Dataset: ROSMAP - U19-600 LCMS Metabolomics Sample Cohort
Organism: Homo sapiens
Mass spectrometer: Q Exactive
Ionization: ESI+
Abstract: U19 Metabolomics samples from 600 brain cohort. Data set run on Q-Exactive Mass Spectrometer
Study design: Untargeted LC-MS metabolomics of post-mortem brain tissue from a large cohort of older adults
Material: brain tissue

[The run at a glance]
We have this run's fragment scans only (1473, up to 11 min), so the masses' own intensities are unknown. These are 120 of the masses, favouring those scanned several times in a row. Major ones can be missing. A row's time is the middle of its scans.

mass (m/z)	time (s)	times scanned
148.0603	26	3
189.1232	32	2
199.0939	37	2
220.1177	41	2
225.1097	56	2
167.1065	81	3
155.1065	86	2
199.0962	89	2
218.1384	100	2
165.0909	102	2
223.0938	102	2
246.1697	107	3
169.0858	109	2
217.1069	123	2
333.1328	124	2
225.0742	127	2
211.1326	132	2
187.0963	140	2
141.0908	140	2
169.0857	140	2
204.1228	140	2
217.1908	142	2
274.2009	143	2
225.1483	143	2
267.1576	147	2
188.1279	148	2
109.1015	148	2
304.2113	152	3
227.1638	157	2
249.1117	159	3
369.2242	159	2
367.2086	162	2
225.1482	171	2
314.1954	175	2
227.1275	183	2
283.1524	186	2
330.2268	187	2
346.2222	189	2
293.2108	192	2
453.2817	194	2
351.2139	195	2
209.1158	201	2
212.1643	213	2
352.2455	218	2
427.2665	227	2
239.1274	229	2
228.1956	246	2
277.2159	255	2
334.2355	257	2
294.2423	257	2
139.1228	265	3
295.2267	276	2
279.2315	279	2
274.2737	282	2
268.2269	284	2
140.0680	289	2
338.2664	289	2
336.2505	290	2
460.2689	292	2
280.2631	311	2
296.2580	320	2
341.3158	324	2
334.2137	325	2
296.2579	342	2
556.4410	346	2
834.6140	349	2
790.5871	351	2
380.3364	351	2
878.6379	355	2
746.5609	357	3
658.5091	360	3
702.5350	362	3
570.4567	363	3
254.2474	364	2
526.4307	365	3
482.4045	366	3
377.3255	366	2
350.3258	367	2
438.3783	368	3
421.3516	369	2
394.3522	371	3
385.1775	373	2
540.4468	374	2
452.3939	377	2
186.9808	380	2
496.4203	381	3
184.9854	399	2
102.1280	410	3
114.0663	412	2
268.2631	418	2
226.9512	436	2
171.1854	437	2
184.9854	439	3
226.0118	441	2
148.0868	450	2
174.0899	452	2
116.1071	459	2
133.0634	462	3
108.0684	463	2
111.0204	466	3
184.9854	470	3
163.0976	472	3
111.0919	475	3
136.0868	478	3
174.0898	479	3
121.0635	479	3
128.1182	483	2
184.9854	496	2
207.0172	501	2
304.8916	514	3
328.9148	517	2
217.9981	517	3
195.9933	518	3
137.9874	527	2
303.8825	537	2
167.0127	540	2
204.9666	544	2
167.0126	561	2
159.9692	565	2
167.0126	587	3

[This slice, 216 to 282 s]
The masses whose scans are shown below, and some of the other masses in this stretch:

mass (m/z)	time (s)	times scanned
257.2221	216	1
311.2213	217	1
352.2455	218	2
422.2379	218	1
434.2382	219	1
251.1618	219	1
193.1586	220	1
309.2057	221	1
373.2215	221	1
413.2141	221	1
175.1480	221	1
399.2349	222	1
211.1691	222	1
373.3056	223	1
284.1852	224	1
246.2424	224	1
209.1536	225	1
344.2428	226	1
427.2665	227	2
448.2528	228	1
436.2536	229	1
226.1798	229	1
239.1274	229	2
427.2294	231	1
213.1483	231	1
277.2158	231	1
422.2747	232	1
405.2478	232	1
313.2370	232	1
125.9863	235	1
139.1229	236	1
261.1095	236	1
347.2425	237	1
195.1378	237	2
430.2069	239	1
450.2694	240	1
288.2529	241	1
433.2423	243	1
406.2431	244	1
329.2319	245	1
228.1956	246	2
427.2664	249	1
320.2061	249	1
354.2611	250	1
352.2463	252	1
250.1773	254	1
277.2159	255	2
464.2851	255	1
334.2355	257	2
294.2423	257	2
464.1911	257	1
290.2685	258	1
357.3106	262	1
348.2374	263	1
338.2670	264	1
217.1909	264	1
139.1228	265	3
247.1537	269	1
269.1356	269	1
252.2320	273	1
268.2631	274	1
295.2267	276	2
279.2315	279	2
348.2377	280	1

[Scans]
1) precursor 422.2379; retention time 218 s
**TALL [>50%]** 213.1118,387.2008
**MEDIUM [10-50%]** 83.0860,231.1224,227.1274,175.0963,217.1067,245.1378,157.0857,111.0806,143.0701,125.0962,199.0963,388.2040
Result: Ion formula probably C19H36NO9+.
Peaks: 83.0860 = C6H11+ | 111.0806 = C7H11O+ | 125.0962 = C8H13O+ | 143.0701 = C7H11O3+ | 157.0857 = C8H13O3+ | 175.0963 = C8H15O4+ | 199.0963 = C10H15O4+ | 213.1118 = C11H17O4+ | 217.1067 = C10H17O5+ | 227.1274 = C12H19O4+ | 231.1224 = C11H19O5+ | 245.1378 = C12H21O5+ | 387.2008 = C19H31O8+ loss of H2O + NH3

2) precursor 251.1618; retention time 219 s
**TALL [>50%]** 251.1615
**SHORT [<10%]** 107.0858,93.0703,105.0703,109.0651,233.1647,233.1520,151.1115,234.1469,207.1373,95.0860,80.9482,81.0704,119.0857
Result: Ion formula probably C13H24NaO3+. A better scan would help confirm this. Estimated probability 0.82.
Peaks: 81.0704 = C6H9+ | 93.0703 = C7H9+ | 95.0860 = C7H11+ | 105.0703 = C8H9+ | 107.0858 = C8H11+ | 109.0651 = C7H9O+ | 119.0857 = C9H11+ | 151.1115 = C10H15O+ | 233.1520 = C13H22NaO2+ loss of H2O | 251.1615 = precursor

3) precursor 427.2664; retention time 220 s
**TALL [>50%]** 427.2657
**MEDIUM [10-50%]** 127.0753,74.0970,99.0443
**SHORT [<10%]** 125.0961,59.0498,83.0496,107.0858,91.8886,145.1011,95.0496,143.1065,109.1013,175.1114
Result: Ion formula probably C21H40NaO7+. This ion alone may not settle the call. Estimated probability 0.67.
Peaks: 59.0498 = C3H7O+ | 83.0496 = C5H7O+ | 95.0496 = C6H7O+ | 99.0443 = C5H7O2+ | 107.0858 = C8H11+ | 109.1013 = C8H13+ | 125.0961 = C8H13O+ | 127.0753 = C7H11O2+ | 143.1065 = C8H15O2+ | 145.1011 = C11H13+ | 175.1114 = C12H15O+ | 427.2657 = precursor

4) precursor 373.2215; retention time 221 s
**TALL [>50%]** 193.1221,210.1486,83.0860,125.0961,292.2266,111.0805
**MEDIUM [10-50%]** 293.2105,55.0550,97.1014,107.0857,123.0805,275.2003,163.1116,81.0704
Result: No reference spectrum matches. Formula: undetermined. Low-mass fragments fit 163.1116 C11H15O+, 125.0961 C8H13O+, 123.0805 C8H11O+, 111.0805 C7H11O+, 107.0857 C8H11+, 97.1014 C7H13+, 83.0860 C6H11+, 81.0704 C6H9+.

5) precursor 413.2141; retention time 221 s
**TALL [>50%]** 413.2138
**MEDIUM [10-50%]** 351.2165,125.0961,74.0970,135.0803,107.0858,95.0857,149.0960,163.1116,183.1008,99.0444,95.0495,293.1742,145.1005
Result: Ion formula probably C19H34NaO8+. This ion alone may not settle the call. Estimated probability 0.60.
Peaks: 95.0495 = C6H7O+ | 95.0857 = C7H11+ | 99.0444 = C5H7O2+ | 107.0858 = C8H11+ | 125.0961 = C8H13O+ | 135.0803 = C9H11O+ | 145.1005 = C11H13+ | 149.0960 = C10H13O+ | 163.1116 = C11H15O+ | 183.1008 = C10H15O3+ | 293.1742 = C17H25O4+ | 413.2138 = precursor

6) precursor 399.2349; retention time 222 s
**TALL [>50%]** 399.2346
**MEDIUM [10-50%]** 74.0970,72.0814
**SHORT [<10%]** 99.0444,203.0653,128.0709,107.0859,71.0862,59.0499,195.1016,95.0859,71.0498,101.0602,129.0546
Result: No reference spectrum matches. Formula: undetermined. Low-mass fragments fit 129.0546 C6H9O3+, 128.0709 C6H10NO2+, 107.0859 C8H11+, 101.0602 C5H9O2+, 99.0444 C5H7O2+, 95.0859 C7H11+, 74.0970 C4H12N+.

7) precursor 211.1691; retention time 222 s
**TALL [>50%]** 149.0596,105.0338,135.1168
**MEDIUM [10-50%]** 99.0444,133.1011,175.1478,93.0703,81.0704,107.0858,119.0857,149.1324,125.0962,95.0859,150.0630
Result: Likely formula C13H22O2 ([M+H]+, ion C13H23O2+). Estimated probability 0.90.
Ranked candidates for C13H22O2 [M+H]+: 4-(4-hydroxy-2,6,6-trimethylcyclohexen-1-yl)butan-2-one, CC(=O)CCC1=C(C)CC(O)CC1(C)C 0.10 | C=C1CCC(O)C(C)(C)C1CCC(C)=O 0.07 | CC(=O)CCC1C2(C)CCC(O2)C1(C)C 0.05 | none of these 0.78
Peaks: 81.0704 = C6H9+ | 93.0703 = C7H9+ | 95.0859 = C7H11+ | 99.0444 = C5H7O2+ | 107.0858 = C8H11+ | 125.0962 = C8H13O+ loss of C5H10O | 133.1011 = C10H13+ | 135.1168 = C10H15+ loss of C3H8O2 | 149.1324 = C11H17+ loss of C2H6O2 | 175.1478 = C13H19+ loss of 2 H2O

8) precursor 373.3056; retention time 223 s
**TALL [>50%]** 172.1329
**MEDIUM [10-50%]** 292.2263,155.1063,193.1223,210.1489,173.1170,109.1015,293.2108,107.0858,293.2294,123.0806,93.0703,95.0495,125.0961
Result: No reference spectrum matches. Formula: undetermined. Low-mass fragments fit 173.1170 C9H17O3+, 172.1329 C9H18NO2+, 125.0961 C8H13O+, 123.0806 C8H11O+, 109.1015 C8H13+, 107.0858 C8H11+, 95.0495 C6H7O+, 93.0703 C7H9+.

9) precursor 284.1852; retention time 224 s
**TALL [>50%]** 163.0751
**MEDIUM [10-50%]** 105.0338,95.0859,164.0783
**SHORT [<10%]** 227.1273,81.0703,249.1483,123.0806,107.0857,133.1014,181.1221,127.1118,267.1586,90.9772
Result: Ion formula probably C15H26NO4+. Much of the strong signal is not assigned to this ion.

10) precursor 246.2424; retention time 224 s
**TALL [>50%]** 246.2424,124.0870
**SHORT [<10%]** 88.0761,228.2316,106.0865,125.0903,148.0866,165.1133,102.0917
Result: Composition C14H32NO2+; not identified further.

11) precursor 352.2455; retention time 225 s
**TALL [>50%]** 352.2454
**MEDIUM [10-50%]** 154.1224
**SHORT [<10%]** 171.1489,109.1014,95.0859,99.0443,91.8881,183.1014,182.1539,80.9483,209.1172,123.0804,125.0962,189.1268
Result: Ion formula probably C18H35NNaO4+. This ion alone may not settle the call. Estimated probability 0.83.
Peaks: 95.0859 = C7H11+ | 99.0443 = C5H7O2+ | 109.1014 = C8H13+ | 123.0804 = C8H11O+ | 125.0962 = C8H13O+ | 154.1224 = C9H16NO+ | 182.1539 = C11H20NO+ | 183.1014 = C10H15O3+ | 189.1268 = C13H17O+ | 352.2454 = precursor

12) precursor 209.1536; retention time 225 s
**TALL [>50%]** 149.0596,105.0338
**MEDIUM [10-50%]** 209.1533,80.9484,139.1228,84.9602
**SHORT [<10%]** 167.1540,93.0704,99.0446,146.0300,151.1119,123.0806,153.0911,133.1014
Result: Ion formula probably C13H21O2+. Much of the strong signal is not assigned to this ion.

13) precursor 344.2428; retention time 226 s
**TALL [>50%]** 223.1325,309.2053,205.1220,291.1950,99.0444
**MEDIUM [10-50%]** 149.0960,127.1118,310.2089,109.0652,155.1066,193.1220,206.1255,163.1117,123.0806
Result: Likely formula C18H30O5 ([M+NH4]+, ion C18H34NO5+). Estimated probability 0.88.
Peaks: 99.0444 = C5H7O2+ | 109.0652 = C7H9O+ | 123.0806 = C8H11O+ | 127.1118 = C8H15O+ | 149.0960 = C10H13O+ | 155.1066 = C9H15O2+ | 163.1117 = C11H15O+ | 291.1950 = C18H27O3+ loss of 2 H2O + NH3

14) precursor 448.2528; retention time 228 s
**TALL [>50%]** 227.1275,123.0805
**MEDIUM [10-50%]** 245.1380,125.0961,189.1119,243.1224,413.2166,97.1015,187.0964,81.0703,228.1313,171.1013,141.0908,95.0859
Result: Ion formula probably C21H38NO9+.
Peaks: 81.0703 = C6H9+ | 95.0859 = C7H11+ | 97.1015 = C7H13+ | 123.0805 = C8H11O+ | 125.0961 = C8H13O+ | 141.0908 = C8H13O2+ | 171.1013 = C9H15O3+ | 187.0964 = C9H15O4+ | 189.1119 = C9H17O4+ | 227.1275 = C12H19O4+ | 243.1224 = C12H19O5+ | 245.1380 = C12H21O5+ | 413.2166 = C21H33O8+ loss of H2O + NH3

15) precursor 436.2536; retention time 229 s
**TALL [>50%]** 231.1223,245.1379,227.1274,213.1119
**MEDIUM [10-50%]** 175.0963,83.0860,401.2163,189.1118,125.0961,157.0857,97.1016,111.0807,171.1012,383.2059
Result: Ion formula probably C20H38NO9+.
Peaks: 83.0860 = C6H11+ | 97.1016 = C7H13+ | 111.0807 = C7H11O+ | 125.0961 = C8H13O+ | 157.0857 = C8H13O3+ | 171.1012 = C9H15O3+ | 175.0963 = C8H15O4+ | 189.1118 = C9H17O4+ | 213.1119 = C11H17O4+ | 227.1274 = C12H19O4+ | 231.1223 = C11H19O5+ | 245.1379 = C12H21O5+ | 383.2059 = C20H31O7+ loss of 2 H2O + NH3 | 401.2163 = C20H33O8+ loss of H2O + NH3

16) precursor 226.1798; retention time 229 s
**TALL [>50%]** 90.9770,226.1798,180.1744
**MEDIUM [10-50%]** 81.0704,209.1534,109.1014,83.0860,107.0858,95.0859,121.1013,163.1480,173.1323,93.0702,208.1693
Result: Ion formula probably C13H24NO2+. Estimated probability 0.88.
Peaks: 81.0704 = C6H9+ | 83.0860 = C6H11+ | 93.0702 = C7H9+ | 95.0859 = C7H11+ | 107.0858 = C8H11+ | 109.1014 = C8H13+ | 121.1013 = C9H13+ | 163.1480 = C12H19+ loss of CH5NO2 | 173.1323 = C13H17+ loss of 2 H2O + NH3 | 180.1744 = C12H22N+ loss of CH2O2 | 208.1693 = C13H22NO+ loss of H2O | 209.1534 = C13H21O2+ loss of NH3 | 226.1798 = precursor

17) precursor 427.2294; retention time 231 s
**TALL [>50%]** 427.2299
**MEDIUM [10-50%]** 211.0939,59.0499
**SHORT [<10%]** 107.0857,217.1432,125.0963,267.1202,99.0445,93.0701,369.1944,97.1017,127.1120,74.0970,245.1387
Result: Likely formula C20H36O8 ([M+Na]+, ion C20H36NaO8+). A better scan would help confirm this. Estimated probability 0.89.
Peaks: 59.0499 = C3H7O+ | 93.0701 = C7H9+ | 97.1017 = C7H13+ | 99.0445 = C5H7O2+ | 107.0857 = C8H11+ | 125.0963 = C8H13O+ | 127.1120 = C8H15O+ | 211.0939 = C9H16NaO4+ | 217.1432 = C11H21O4+ | 245.1387 = C12H21O5+ | 267.1202 = C12H20NaO5+ | 427.2299 = precursor

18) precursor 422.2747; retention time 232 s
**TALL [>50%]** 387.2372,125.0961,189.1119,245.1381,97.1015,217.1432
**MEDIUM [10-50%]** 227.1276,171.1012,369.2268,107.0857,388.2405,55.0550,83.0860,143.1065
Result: Appears at about the same time as scan 17, and together they fit one molecule, C20H36O8, as [M+Na]+ there and [M+NH4]+ here. So this ion is probably C20H40NO8+.
Peaks: 55.0550 = C4H7+ | 83.0860 = C6H11+ | 97.1015 = C7H13+ | 107.0857 = C8H11+ | 125.0961 = C8H13O+ | 143.1065 = C8H15O2+ | 171.1012 = C9H15O3+ | 189.1119 = C9H17O4+ | 217.1432 = C11H21O4+ | 227.1276 = C12H19O4+ | 245.1381 = C12H21O5+ | 369.2268 = C20H33O6+ loss of 2 H2O + NH3 | 387.2372 = C20H35O7+ loss of H2O + NH3

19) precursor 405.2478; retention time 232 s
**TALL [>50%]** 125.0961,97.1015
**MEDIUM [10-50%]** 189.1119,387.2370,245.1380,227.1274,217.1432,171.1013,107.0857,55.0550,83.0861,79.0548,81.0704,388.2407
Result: Comes out with scan 17, and together they fit one molecule, C20H36O8, as [M+Na]+ there and [M+H]+ here. The ion is then C20H37O8+.
Peaks: 55.0550 = C4H7+ | 79.0548 = C6H7+ | 81.0704 = C6H9+ | 83.0861 = C6H11+ | 97.1015 = C7H13+ | 107.0857 = C8H11+ | 125.0961 = C8H13O+ | 171.1013 = C9H15O3+ | 189.1119 = C9H17O4+ | 217.1432 = C11H21O4+ | 227.1274 = C12H19O4+ | 245.1380 = C12H21O5+

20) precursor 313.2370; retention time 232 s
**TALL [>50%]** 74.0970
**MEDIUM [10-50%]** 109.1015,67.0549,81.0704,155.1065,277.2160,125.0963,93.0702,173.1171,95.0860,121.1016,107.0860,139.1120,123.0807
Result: Likely formula C18H32O4 ([M+H]+, ion C18H33O4+). Estimated probability 0.79.
Peaks: 67.0549 = C5H7+ | 81.0704 = C6H9+ | 93.0702 = C7H9+ | 95.0860 = C7H11+ | 107.0860 = C8H11+ | 109.1015 = C8H13+ | 121.1016 = C9H13+ | 123.0807 = C8H11O+ | 125.0963 = C8H13O+ | 139.1120 = C9H15O+ | 155.1065 = C9H15O2+ | 173.1171 = C9H17O3+ | 277.2160 = C18H29O2+ loss of 2 H2O

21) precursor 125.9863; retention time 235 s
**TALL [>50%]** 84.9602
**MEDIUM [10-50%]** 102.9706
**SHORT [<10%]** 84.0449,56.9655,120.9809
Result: Probably not a sample metabolite as such: calcium adduct ion, CaC3H4NO2+. Estimated probability 0.65.

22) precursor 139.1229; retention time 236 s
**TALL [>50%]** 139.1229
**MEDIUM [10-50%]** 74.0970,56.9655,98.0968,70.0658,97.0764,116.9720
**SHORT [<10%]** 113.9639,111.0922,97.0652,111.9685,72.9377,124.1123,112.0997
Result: Ion formula probably C8H15N2+. The call may need more than this one scan. Estimated probability 0.73.
Peaks: 70.0658 = C4H8N+ loss of C4H7N | 74.0970 = C4H12N+ loss of C4H3N | 97.0764 = C5H9N2+ loss of C3H6 | 98.0968 = C6H12N+ loss of C2H3N | 111.0922 = C6H11N2+ loss of C2H4 | 139.1229 = precursor

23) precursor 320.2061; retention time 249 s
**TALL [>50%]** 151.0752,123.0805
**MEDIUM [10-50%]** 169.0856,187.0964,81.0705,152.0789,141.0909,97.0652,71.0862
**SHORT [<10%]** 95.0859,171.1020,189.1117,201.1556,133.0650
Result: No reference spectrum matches. Formula: undetermined. Low-mass fragments fit 171.1020 C9H15O3+, 141.0909 C8H13O2+, 123.0805 C8H11O+, 97.0652 C6H9O+, 95.0859 C7H11+, 81.0705 C6H9+.

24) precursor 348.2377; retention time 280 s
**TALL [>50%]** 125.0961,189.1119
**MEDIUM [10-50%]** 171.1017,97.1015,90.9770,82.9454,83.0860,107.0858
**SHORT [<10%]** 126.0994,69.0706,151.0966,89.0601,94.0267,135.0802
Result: Likely formula C17H30O6 ([M+NH4]+, ion C17H34NO6+). Estimated probability 0.95.
Ranked candidates for C17H30O6 [M+NH4]+: O=C(O)CCCCCCCOC(=O)CCCCCCCC(=O)O (in silico) 0.07 | CCCCCCC(OC(=O)CCCCCCCC(=O)O)C(=O)O (in silico) 0.03 | CCC(CCCC(=O)O)COC(=O)CCCCCCCC(=O)O (in silico) 0.03 | none of these 0.87
Peaks: 69.0706 = C5H9+ | 83.0860 = C6H11+ | 89.0601 = C4H9O2+ | 97.1015 = C7H13+ | 107.0858 = C8H11+ | 125.0961 = C8H13O+ | 135.0802 = C9H11O+ | 151.0966 = C6H15O4+ | 171.1017 = C9H15O3+ | 189.1119 = C9H17O4+

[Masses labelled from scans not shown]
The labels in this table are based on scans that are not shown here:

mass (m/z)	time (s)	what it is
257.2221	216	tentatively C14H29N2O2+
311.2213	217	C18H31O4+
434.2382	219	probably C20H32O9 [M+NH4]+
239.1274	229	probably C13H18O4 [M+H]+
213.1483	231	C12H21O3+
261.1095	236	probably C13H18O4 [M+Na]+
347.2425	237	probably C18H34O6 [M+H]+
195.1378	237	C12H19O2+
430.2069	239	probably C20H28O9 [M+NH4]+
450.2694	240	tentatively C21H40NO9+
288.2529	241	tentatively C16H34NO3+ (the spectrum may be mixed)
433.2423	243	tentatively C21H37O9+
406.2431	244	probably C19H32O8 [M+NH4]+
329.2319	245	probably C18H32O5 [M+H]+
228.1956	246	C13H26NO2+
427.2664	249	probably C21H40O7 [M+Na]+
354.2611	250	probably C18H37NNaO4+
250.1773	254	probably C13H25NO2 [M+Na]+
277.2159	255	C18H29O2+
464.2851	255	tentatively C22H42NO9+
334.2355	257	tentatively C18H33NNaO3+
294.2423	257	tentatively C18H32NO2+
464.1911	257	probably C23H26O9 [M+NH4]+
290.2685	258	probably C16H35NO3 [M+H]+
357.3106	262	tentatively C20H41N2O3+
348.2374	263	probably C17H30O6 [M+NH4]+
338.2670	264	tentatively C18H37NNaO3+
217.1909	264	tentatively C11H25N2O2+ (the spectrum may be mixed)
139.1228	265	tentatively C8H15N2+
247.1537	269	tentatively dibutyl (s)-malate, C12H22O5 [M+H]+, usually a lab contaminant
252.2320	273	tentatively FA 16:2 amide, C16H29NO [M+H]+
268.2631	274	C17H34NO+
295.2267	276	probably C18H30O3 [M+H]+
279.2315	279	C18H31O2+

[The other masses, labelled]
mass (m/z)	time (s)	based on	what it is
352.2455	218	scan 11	tentatively C18H35NNaO4+
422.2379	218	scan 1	tentatively C19H36NO9+
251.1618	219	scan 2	tentatively C13H24NaO3+
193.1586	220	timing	probably [M+H-H2O]+ of the molecule that gives 211.1691 (C13H22O2)
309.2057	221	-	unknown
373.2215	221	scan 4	unknown
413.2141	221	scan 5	tentatively C19H34NaO8+
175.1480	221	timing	probably [M+H-2H2O]+ of the molecule that gives 211.1691 (C13H22O2)
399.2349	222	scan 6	unknown
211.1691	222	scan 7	probably C13H22O2 [M+H]+
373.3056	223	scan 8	unknown
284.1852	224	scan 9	tentatively C15H26NO4+ (the spectrum may be mixed)
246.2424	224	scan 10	probably C14H32NO2+
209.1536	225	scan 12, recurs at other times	tentatively C13H21O2+ (the spectrum may be mixed) (perhaps background, or a peak's tail)
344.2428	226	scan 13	probably C18H30O5 [M+NH4]+
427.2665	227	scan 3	tentatively C21H40NaO7+
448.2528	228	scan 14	tentatively C21H38NO9+
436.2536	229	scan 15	tentatively C20H38NO9+
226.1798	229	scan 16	tentatively C13H24NO2+
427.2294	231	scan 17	probably C20H36O8 [M+Na]+
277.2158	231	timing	probably [M+H-2H2O]+ of the molecule that gives 313.2370 (C18H32O4)
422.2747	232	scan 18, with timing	probably [M+NH4]+ of the molecule that gives 427.2294 (C20H36O8)
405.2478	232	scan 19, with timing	probably [M+H]+ of the molecule that gives 427.2294 (C20H36O8)
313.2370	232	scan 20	probably C18H32O4 [M+H]+
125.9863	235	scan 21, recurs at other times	probably a calcium adduct ion (perhaps background, or a peak's tail)
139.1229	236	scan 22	tentatively C8H15N2+
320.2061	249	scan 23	unknown
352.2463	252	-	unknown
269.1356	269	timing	probably [M+Na]+ of the molecule that gives 247.1537 (tentatively dibutyl (s)-malate), usually a lab contaminant
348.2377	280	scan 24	probably C17H30O6 [M+NH4]+

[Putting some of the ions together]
- At 222 s, 3 masses probably come from one molecule, C13H22O2: 211.1691 [M+H]+, 193.1586 [M+H-H2O]+ and 175.1480 [M+H-2H2O]+.
- At 231 s, 3 masses probably come from one molecule, C20H36O8: 427.2294 [M+Na]+, 405.2478 [M+H]+ and 422.2747 [M+NH4]+.
- At 232 s, 2 masses probably come from one molecule, C18H32O4: 313.2370 [M+H]+ and 277.2158 [M+H-2H2O]+.
- At 269 s, 2 masses probably come from one molecule, tentatively dibutyl (s)-malate (C12H22O5), usually a lab contaminant: 247.1537 [M+H]+ and 269.1356 [M+Na]+.